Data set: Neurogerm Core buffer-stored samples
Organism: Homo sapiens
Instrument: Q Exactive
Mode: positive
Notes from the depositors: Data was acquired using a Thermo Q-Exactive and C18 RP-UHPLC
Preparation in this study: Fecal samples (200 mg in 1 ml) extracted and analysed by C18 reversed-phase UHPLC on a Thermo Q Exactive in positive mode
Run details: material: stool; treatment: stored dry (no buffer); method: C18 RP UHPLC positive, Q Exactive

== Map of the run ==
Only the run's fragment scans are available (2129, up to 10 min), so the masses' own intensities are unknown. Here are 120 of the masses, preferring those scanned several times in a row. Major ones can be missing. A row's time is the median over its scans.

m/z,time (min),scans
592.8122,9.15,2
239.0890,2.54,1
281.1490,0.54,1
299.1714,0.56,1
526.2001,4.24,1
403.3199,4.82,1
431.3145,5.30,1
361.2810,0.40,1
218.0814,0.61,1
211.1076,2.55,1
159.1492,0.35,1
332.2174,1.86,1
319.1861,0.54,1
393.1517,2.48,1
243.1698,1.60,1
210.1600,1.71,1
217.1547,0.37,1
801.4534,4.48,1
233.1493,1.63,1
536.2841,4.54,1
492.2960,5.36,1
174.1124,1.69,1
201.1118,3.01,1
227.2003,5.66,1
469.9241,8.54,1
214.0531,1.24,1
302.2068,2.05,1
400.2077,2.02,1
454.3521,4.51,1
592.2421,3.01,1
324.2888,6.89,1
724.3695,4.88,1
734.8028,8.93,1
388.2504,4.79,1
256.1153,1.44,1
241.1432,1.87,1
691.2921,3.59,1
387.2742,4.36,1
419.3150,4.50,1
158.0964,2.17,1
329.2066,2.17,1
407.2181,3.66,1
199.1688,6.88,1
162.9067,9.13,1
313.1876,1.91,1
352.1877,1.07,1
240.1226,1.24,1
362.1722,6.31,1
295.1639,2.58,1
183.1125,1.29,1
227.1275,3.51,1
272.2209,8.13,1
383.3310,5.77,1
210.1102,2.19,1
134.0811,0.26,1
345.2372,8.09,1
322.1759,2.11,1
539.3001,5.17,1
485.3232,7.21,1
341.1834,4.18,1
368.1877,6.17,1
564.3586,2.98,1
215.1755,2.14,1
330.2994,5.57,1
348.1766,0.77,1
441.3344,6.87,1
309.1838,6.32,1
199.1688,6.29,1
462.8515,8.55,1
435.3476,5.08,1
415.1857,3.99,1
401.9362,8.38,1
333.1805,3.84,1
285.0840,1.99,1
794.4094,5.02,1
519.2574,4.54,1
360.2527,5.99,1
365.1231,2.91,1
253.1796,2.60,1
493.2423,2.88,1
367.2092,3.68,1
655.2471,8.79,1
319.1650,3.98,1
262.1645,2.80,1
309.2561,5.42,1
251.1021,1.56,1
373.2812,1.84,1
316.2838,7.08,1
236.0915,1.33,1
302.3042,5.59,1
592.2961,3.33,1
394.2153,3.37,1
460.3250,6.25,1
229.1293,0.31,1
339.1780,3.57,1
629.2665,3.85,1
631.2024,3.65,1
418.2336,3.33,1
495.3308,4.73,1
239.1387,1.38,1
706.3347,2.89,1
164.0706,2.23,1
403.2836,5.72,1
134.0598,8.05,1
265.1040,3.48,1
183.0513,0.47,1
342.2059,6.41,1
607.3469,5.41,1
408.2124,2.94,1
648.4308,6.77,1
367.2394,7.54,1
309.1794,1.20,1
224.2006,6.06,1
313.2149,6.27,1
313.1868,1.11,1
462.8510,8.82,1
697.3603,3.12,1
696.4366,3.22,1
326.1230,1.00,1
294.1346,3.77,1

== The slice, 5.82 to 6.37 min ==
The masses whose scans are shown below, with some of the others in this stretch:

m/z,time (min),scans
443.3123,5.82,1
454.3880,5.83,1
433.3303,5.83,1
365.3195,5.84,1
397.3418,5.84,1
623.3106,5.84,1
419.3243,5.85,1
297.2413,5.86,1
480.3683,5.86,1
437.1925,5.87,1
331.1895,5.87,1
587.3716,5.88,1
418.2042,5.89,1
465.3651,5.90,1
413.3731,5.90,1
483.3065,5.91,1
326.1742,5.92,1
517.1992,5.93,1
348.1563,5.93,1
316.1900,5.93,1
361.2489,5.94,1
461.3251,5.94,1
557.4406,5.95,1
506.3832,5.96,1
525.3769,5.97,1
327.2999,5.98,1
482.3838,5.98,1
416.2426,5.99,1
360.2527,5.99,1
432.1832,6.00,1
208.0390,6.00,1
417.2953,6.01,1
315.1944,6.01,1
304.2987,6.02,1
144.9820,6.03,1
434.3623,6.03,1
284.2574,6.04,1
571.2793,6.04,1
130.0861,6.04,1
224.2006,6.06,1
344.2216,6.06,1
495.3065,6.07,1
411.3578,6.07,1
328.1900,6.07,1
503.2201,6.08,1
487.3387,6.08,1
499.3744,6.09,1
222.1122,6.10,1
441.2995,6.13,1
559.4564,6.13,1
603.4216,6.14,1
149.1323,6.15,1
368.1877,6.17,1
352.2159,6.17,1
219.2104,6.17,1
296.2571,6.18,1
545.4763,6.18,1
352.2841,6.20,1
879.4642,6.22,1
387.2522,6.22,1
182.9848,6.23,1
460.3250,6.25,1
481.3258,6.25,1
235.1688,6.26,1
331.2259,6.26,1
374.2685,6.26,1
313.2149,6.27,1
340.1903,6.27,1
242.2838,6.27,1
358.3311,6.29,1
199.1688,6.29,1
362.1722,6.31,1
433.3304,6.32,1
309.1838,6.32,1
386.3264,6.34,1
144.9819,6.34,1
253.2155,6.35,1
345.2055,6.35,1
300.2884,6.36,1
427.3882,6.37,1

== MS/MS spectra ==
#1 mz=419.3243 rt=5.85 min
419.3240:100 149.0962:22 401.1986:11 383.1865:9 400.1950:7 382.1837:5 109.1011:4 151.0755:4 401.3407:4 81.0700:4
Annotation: Low-mass fragments fit 149.0962 C10H13O+, 109.1011 C8H13+, 81.0700 C6H9+. No formula scored well. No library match.

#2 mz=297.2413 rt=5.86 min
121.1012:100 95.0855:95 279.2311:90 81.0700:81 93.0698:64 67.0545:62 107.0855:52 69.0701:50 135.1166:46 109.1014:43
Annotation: Tentatively the lipid FA 18:1;O2 (C18H34O4, [M+H-H2O]+). (p = 0.53).
Fragment ions:
  67.0545 C5H7+
  69.0701 C5H9+
  81.0700 C6H9+
  93.0698 C7H9+
  95.0855 C7H11+
  107.0855 C8H11+
  109.1014 C8H13+
  121.1012 C9H13+
  135.1166 C10H15+
  279.2311 C18H31O2+ (loss of H2O)

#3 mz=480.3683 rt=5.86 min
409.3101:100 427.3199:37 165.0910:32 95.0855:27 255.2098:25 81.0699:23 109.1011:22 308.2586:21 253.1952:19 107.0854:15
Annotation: The ion is C28H50NO5+. (p = 0.99). Class: Steroids and steroid derivatives.
Fragment ions:
  81.0699 C6H9+
  95.0855 C7H11+
  107.0854 C8H11+
  109.1011 C8H13+
  165.0910 C10H13O2+
  253.1952 C19H25+
  255.2098 C19H27+
  308.2586 C19H34NO2+
  409.3101 C28H41O2+
  427.3199 C28H43O3+ (loss of 2 H2O + NH3)

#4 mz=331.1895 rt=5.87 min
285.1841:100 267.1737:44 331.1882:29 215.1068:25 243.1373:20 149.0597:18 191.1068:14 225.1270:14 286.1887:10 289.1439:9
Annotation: Formula C20H26O4, ion [M+H]+. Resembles carnosol (CC(C)c1cc2c(c(O)c1O)C13CCCC(C)(C)C1CC2OC3=O) but not peak for peak; possibly an isomer. Class: Lipids and lipid-like molecules > Prenol lipids.
Fragment ions:
  191.1068 C12H15O2+
  215.1068 C14H15O2+
  225.1270 C16H17O+
  243.1373 C16H19O2+ (loss of C4H8O2)
  267.1737 C19H23O+ (loss of CH2O2 + H2O)
  285.1841 C19H25O2+ (loss of CH2O2)
  289.1439 C17H21O4+ (loss of C3H6)
  331.1882 precursor

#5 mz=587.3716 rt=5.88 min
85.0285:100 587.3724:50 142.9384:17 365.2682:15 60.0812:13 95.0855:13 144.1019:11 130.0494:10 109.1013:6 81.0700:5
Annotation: Low-mass fragments fit 144.1019 C7H14NO2+, 130.0494 C5H8NO3+, 109.1013 C8H13+, 95.0855 C7H11+, 85.0285 C4H5O2+, 81.0700 C6H9+, 60.0812 C3H10N+. Possible markers: 85.0285 (the acylcarnitine marker). No formula scored well. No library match.

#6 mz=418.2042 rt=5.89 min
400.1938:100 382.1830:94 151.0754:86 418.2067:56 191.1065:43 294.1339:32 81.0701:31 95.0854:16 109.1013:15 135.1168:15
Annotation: Best ion formula, uncertain: C23H32NO4S+. (p = 0.63).
Fragment ions:
  81.0701 C6H9+
  95.0854 C7H11+
  109.1013 C8H13+
  135.1168 C10H15+
  151.0754 C9H11O2+
  191.1065 C12H15O2+
  382.1830 C23H28NO2S+ (loss of 2 H2O)
  400.1938 C23H30NO3S+ (loss of H2O)
  418.2067 precursor
Possible structures for C23H31NO4S [M+H]+ (probability):
  CC1=CCC2C(C1)c1c(O)cc(CC#CCCCNS(C)(=O)=O)cc1OC2(C)C (19%)
  not listed (81%)

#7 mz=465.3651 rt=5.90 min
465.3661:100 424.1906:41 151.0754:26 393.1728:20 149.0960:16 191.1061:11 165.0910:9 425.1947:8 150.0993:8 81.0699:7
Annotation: Low-mass fragments fit 149.0960 C10H13O+, 81.0699 C6H9+. No formula scored well. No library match.

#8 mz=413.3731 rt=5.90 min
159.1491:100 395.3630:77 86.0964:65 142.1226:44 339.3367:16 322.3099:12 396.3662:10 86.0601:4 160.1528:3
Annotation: C24H49N2O3+; most likely C24H48N2O3 as [M+H]+. No structure assigned. (p = 0.97). Class: Fatty Acyls.
Fragment ions:
  86.0601 C4H8NO+
  86.0964 C5H12N+
  142.1226 C8H16NO+
  159.1491 C8H19N2O+
  322.3099 C21H40NO+ (loss of C3H9NO2)
  339.3367 C21H43N2O+ (loss of C3H6O2)
  395.3630 C24H47N2O2+ (loss of H2O)

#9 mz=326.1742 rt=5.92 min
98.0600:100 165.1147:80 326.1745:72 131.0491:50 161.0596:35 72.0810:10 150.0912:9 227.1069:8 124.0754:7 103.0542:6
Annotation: The ion is C20H24NO3+. (p = 1.00). Class: Benzodioxoles.
Fragment ions:
  72.0810 C4H10N+
  98.0600 C5H8NO+
  103.0542 C8H7+
  124.0754 C7H10NO+
  131.0491 C9H7O+
  150.0912 C9H12NO+
  161.0596 C10H9O2+
  165.1147 C10H15NO+•
  227.1069 C15H15O2+ (loss of C5H9NO)
  326.1745 precursor

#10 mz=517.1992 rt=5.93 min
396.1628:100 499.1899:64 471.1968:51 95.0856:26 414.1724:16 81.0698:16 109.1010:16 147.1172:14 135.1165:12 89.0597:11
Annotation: Precursor loses H2O to 499.1899. Low-mass fragments fit 147.1172 C11H15+, 135.1165 C10H15+, 109.1010 C8H13+, 95.0856 C7H11+, 89.0597 C4H9O2+, 81.0698 C6H9+. Tentative formulas, best first: C26H33N2O7S+, score 0.49. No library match.

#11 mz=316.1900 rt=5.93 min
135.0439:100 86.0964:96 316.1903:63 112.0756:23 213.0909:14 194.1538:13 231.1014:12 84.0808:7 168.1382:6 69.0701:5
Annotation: Level 3: C19H25NO3 | [M+H]+ | piperettine or isomer | O=C(CCCCC=Cc1ccc2c(c1)OCO2)N1CCCCC1. Compound class: Organoheterocyclic compounds / Benzodioxoles.
Fragment ions:
  84.0808 C5H10N+
  86.0964 C5H12N+
  112.0756 C6H10NO+
  135.0439 C8H7O2+
  194.1538 C12H20NO+
  213.0909 C14H13O2+
  231.1014 C14H15O3+ (loss of C5H11N)
  316.1903 precursor

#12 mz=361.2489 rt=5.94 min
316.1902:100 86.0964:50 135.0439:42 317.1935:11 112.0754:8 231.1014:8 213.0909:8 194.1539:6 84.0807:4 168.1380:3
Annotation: C21H33N2O3+; most likely C21H32N2O3 as [M+H]+. No structure assigned. (p = 0.75). Class: Benzodioxoles.
Fragment ions:
  84.0807 C5H10N+
  86.0964 C5H12N+
  112.0754 C6H10NO+
  135.0439 C8H7O2+
  194.1539 C12H20NO+
  231.1014 C14H15O3+
  316.1902 C19H26NO3+ (loss of C2H7N)

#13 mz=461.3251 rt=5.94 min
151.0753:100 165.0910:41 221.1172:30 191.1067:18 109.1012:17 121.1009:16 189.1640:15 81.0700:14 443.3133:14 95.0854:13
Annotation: The ion is C28H45O5+. (p = 0.98). Class: Prenol lipids.
Fragment ions:
  81.0700 C6H9+
  95.0854 C7H11+
  109.1012 C8H13+
  121.1009 C9H13+
  151.0753 C9H11O2+
  165.0910 C10H13O2+
  189.1640 C14H21+
  191.1067 C12H15O2+
  221.1172 C13H17O3+
  443.3133 C28H43O4+ (loss of H2O)

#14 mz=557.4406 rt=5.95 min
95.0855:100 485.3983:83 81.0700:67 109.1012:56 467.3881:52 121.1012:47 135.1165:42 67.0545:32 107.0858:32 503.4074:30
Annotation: C32H61O7+; most likely C32H60O7 as [M+H]+. No structure assigned. (p = 0.89).
Fragment ions:
  67.0545 C5H7+
  81.0700 C6H9+
  95.0855 C7H11+
  107.0858 C8H11+
  109.1012 C8H13+
  121.1012 C9H13+
  135.1165 C10H15+
  467.3881 C32H51O2+
  485.3983 C32H53O3+
  503.4074 C32H55O4+ (loss of 3 H2O)

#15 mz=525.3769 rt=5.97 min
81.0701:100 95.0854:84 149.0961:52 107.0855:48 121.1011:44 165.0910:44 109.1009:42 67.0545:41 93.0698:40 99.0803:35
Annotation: Best ion formula, uncertain: C30H53O7+. (p = 0.74).
Fragment ions:
  67.0545 C5H7+
  81.0701 C6H9+
  93.0698 C7H9+
  95.0854 C7H11+
  99.0803 C6H11O+
  107.0855 C8H11+
  109.1009 C8H13+
  121.1011 C9H13+
  149.0961 C10H13O+
  165.0910 C10H13O2+
Possible structures for C30H52O7 [M+H]+ (probability):
  Cubensic acid, CCC(C)CC(C=C(C)C(O)C(C)C=CC(O)C(C)C=CC(O)C(C)C=C(C)C(O)C(C)C(=O)O)CO (10%)
  not listed (90%)

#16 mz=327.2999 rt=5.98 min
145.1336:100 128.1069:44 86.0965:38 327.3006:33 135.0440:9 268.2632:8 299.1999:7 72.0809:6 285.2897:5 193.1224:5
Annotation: C19H39N2O2+; most likely C19H38N2O2 as [M+H]+. No structure assigned. (p = 0.96). Class: Carboximidic acids and derivatives.
Fragment ions:
  72.0809 C4H10N+
  86.0965 C5H12N+
  128.1069 C7H14NO+
  145.1336 C7H17N2O+
  268.2632 C17H34NO+ (loss of C2H5NO)
  285.2897 C17H37N2O+ (loss of C2H2O)
  327.3006 precursor
Possible structures for C19H38N2O2 [M+H]+ (probability):
  CCCCCCCCCCCC(=O)NCCCCCNC(C)=O (in silico) (21%)
  not listed (79%)

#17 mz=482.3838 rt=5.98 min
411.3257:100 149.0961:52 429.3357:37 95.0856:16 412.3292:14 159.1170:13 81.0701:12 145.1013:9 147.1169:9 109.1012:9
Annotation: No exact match. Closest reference: trihydroxycholestanoic acid, CC(CCCC(C)C1CCC2C3C(O)CC4CC(O)CCC4(C)C3CC(O)C12C)C(=O)O ([M+NH4]+ 468.3684), shifted by +14.0157 (+CH2). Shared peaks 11, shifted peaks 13. That gives C28H48O5 ([M+NH4]+). Treat the relationship as a lead only.
Fragment ions:
  81.0701 C6H9+
  95.0856 C7H11+
  109.1012 C8H13+
  145.1013 C11H13+
  147.1169 C11H15+
  159.1170 C12H15+
  411.3257 C28H43O2+
  429.3357 C28H45O3+ (loss of 2 H2O + NH3)

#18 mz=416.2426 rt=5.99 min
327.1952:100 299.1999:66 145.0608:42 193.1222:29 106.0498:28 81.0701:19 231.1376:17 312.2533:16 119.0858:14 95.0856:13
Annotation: C24H34NO5+; most likely C24H33NO5 as [M+H]+. No structure assigned. (p = 0.80).
Fragment ions:
  81.0701 C6H9+
  95.0856 C7H11+
  106.0498 C3H8NO3+
  119.0858 C9H11+
  193.1222 C12H17O2+
  231.1376 C15H19O2+
  299.1999 C20H27O2+
  327.1952 C21H27O3+ (loss of C3H7NO2)

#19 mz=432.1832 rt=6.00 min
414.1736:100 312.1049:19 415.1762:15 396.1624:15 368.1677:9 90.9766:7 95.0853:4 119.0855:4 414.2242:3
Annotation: Precursor loses H2O to 414.1736, 2 H2O to 396.1624. Tentative formulas, best first: C22H28FN3O3P+, score 0.11. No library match.

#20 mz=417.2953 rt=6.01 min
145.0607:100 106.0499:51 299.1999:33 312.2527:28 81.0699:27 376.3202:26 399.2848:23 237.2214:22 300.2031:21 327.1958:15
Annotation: C21H41N2O6+; most likely C21H40N2O6 as [M+H]+. No structure assigned. (p = 0.95). Class: Carboxylic acids and derivatives.
Fragment ions:
  81.0699 C6H9+
  106.0499 C3H8NO3+
  145.0607 C5H9N2O3+
  237.2214 C16H29O+
  299.1999 C20H27O2+
  312.2527 C18H34NO3+
  399.2848 C21H39N2O5+ (loss of H2O)
Possible structures for C21H40N2O6 [M+H]+ (probability):
  CCCCCCCCCCCCCC(O)CC(=O)NCC(=O)NC(CO)C(=O)O (in silico) (15%)
  CC(C)CCCCCCCCCCC(O)CC(=O)NCC(=O)NC(CO)C(=O)O (in silico) (6%)
  not listed (79%)

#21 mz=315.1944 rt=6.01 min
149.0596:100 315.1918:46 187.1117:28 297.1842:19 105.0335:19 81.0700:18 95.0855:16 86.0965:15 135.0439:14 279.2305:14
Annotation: Precursor ion composition C20H27O3+; no structure assigned.
Fragment ions:
  81.0700 C6H9+
  95.0855 C7H11+
  105.0335 C7H5O+
  135.0439 C8H7O2+
  149.0596 C9H9O2+
  187.1117 C13H15O+
  297.1842 C20H25O2+ (loss of H2O)
  315.1918 precursor

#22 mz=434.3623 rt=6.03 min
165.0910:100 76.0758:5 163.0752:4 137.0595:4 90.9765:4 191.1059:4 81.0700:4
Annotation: Best ion formula, uncertain: C27H48NO3+. (p = 0.75).
Fragment ions:
  76.0758 C3H10NO+
  163.0752 C10H11O2+
  165.0910 C10H13O2+

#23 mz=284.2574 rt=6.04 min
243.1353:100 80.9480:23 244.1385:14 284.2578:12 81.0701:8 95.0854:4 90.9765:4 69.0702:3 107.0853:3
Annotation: Best ion formula, uncertain: C17H34NO2+. This spectrum alone may not be enough to confirm it. Much of the strong signal is not assigned to this ion.

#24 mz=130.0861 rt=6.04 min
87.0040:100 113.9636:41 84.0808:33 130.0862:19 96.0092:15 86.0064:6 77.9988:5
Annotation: Best ion formula, uncertain: C6H12NO2+. Much of the strong signal is not assigned to this ion.

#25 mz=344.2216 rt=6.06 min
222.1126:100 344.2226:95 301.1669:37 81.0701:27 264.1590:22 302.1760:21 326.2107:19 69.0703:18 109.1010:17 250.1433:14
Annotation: C21H30NO3+; most likely C21H29NO3 as [M+H]+. No structure assigned. (p = 0.72). Class: Prenol lipids.
Fragment ions:
  69.0703 C5H9+
  81.0701 C6H9+
  109.1010 C8H13+
  222.1126 C12H16NO3+
  250.1433 C14H20NO3+ (loss of C7H10)
  264.1590 C15H22NO3+ (loss of C6H8)
  301.1669 C18H23NO3+•
  302.1760 C18H24NO3+ (loss of C3H6)
  326.2107 C21H28NO2+ (loss of H2O)
  344.2226 precursor
Possible structures for C21H29NO3 [M+H]+ (probability):
  C=C(C)C1CCC(C)=CC1c1c(O)cc(CCCCC)c(N=O)c1O (28%)
  C=C(C)C1CCC(C)=CC1c1c(O)cc(CCC)c(C(=O)NC)c1O (5%)
  not listed (67%)

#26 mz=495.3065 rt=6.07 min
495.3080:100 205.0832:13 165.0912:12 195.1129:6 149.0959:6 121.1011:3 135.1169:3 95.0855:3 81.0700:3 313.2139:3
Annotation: Low-mass fragments fit 135.1169 C10H15+, 121.1011 C9H13+, 95.0855 C7H11+, 81.0700 C6H9+. No formula scored well. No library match.

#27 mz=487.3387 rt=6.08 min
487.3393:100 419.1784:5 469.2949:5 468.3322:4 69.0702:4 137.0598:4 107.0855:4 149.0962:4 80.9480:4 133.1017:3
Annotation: C28H48NaO5+; most likely C28H48O5 as [M+Na]+. No structure assigned. This ion alone may not settle the call. (p = 0.81).
Fragment ions:
  69.0702 C5H9+
  107.0855 C8H11+
  133.1017 C10H13+
  137.0598 C8H9O2+
  149.0962 C10H13O+
  487.3393 precursor

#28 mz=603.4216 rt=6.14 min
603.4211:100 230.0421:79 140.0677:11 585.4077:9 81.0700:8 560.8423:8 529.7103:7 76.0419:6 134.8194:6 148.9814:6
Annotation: Best ion formula, uncertain: C31H59N2O9+. This ion alone may not settle the call. (p = 0.66).
Fragment ions:
  81.0700 C6H9+
  230.0421 C9H10O7+•
  585.4077 C31H57N2O8+ (loss of H2O)
  603.4211 precursor

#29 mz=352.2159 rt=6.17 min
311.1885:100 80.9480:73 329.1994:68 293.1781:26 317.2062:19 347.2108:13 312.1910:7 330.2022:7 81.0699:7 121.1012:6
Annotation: Low-mass fragments fit 121.1012 C9H13+, 81.0699 C6H9+. No formula scored well. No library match.

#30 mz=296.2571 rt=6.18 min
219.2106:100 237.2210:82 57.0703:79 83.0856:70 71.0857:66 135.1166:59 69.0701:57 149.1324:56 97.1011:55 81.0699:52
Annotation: Best ion formula, uncertain: C18H34NO2+. (p = 0.74).
Fragment ions:
  57.0703 C4H9+
  69.0701 C5H9+
  71.0857 C5H11+
  81.0699 C6H9+
  83.0856 C6H11+
  97.1011 C7H13+
  135.1166 C10H15+
  149.1324 C11H17+
  219.2106 C16H27+ (loss of C2H7NO2)
  237.2210 C16H29O+ (loss of C2H5NO)

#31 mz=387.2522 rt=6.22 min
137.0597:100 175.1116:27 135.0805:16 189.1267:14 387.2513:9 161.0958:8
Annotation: Best ion formula, uncertain: C24H35O4+. (p = 0.85).
Fragment ions:
  135.0805 C9H11O+
  137.0597 C8H9O2+
  161.0958 C11H13O+
  175.1116 C12H15O+
  189.1267 C13H17O+
  387.2513 precursor
Possible structures for C24H34O4 [M+H]+ (probability):
  CCOC(=O)C=C(C)CCC=C(C)CCC=C(C)Cc1cc(OC)ccc1O (8%)
  CC(=O)OC(CC=C(C)C)C(C)=CCCC(C)=CCc1c(O)cc(C)cc1O (8%)
  C=C(C)C(CCC(C)=CCCC(C)=CC(=O)OCC)Oc1ccc(OC)cc1 (7%)
  CCC(CCC(O)(CC)CC)c1cccc(OCc2cccc(C(O)O)c2)c1 (4%)
  not listed (73%)

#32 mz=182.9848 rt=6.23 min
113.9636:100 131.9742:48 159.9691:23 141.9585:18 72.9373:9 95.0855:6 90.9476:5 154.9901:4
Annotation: Reads as inorganic or metal-containing ion. (p = 0.80)

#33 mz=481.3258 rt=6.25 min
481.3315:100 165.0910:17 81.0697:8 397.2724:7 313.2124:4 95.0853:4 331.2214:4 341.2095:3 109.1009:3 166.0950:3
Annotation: Low-mass fragments fit 109.1009 C8H13+, 95.0853 C7H11+, 81.0697 C6H9+. Tentative formulas, best first: C26H45N2O6+, score 0.44. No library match.

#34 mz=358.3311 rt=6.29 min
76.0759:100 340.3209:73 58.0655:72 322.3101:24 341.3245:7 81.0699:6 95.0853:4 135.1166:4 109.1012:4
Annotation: [M+H]+ of C21H43NO3; a weak lead is 12-hydroxy-N-(2-hydroxypropyl)octadecanamide, CCCCCCC(O)CCCCCCCCCCC(=O)NCC(C)O or something close to it. (p = 0.54). Class: Fatty Acyls.
Fragment ions:
  58.0655 C3H8N+
  76.0759 C3H10NO+
  81.0699 C6H9+
  95.0853 C7H11+
  135.1166 C10H15+
  322.3101 C21H40NO+ (loss of 2 H2O)
  340.3209 C21H42NO2+ (loss of H2O)

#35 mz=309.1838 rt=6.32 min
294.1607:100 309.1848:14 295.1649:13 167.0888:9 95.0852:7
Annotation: Best ion formula, uncertain: C21H25O2+. (p = 0.73).
Fragment ions:
  95.0852 C7H11+
  294.1607 C20H22O2+•
  309.1848 precursor

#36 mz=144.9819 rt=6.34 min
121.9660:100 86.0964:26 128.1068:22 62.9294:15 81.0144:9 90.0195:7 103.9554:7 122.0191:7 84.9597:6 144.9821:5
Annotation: Reads as inorganic or metal-containing ion. This scan alone may not settle the call. (p = 0.78)

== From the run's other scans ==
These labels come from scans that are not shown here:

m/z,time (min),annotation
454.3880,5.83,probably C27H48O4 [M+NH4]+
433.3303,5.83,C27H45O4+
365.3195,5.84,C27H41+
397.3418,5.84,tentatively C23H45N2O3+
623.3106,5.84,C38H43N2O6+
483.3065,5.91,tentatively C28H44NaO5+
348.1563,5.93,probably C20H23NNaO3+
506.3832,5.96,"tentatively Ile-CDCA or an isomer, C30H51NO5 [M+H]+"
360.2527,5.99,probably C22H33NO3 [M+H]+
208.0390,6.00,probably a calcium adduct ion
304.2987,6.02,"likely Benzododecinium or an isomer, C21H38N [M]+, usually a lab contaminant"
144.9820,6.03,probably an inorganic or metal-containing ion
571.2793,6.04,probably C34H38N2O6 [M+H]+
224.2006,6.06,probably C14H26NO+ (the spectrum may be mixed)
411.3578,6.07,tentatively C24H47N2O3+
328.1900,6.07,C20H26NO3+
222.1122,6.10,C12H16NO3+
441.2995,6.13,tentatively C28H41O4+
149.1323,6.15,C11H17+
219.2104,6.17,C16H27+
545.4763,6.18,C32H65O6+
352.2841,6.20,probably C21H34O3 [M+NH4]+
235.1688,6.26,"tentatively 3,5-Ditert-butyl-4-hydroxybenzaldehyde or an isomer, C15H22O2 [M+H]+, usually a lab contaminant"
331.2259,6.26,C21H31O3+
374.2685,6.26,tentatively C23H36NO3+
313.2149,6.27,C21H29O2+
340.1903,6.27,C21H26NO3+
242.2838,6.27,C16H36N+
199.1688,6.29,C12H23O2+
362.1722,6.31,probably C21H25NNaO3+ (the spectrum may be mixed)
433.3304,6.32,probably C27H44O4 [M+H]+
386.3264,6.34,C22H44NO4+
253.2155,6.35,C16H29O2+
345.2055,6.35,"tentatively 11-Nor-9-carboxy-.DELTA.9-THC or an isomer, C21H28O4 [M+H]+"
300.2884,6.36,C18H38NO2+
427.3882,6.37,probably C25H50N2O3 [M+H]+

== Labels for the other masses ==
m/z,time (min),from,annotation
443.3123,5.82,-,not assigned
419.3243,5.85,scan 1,not assigned
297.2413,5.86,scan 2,"tentatively FA 18:1;O2, C18H34O4 [M+H-H2O]+"
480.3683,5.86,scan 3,C28H50NO5+
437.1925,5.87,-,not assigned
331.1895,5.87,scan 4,"tentatively carnosol or an isomer, C20H26O4 [M+H]+"
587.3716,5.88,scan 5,not assigned
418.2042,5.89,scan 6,tentatively C23H32NO4S+
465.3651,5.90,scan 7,not assigned
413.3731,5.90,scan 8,probably C24H48N2O3 [M+H]+
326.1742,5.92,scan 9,C20H24NO3+
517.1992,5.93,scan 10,not assigned
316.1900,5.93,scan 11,"tentatively piperettine or an isomer, C19H25NO3 [M+H]+"
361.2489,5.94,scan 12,probably C21H32N2O3 [M+H]+
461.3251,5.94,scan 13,C28H45O5+
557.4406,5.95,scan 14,probably C32H60O7 [M+H]+
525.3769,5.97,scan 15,tentatively C30H53O7+
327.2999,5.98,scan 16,probably C19H38N2O2 [M+H]+
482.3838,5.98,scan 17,probably C28H48O5 [M+NH4]+
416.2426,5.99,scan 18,probably C24H33NO5 [M+H]+
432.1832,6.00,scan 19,not assigned
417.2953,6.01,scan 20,probably C21H40N2O6 [M+H]+
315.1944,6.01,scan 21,C20H27O3+
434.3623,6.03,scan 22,tentatively C27H48NO3+
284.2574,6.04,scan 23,tentatively C17H34NO2+ (the spectrum may be mixed)
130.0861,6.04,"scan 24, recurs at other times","tentatively C6H12NO2+ (the spectrum may be mixed) (perhaps background, or a peak's tail)"
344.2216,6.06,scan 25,probably C21H29NO3 [M+H]+
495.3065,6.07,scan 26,not assigned
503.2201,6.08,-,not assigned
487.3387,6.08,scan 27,probably C28H48O5 [M+Na]+
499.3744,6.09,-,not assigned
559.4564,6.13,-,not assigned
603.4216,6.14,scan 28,tentatively C31H59N2O9+
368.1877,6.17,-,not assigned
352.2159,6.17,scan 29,not assigned
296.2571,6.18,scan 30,tentatively C18H34NO2+
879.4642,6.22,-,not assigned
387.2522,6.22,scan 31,tentatively C24H35O4+
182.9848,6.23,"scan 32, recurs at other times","probably an inorganic or metal-containing ion (perhaps background, or a peak's tail)"
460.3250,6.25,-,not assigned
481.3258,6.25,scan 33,not assigned
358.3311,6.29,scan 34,"tentatively 12-hydroxy-N-(2-hydroxypropyl)octadecanamide or an isomer, C21H43NO3 [M+H]+, usually a lab contaminant"
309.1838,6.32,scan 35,tentatively C21H25O2+
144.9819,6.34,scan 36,probably an inorganic or metal-containing ion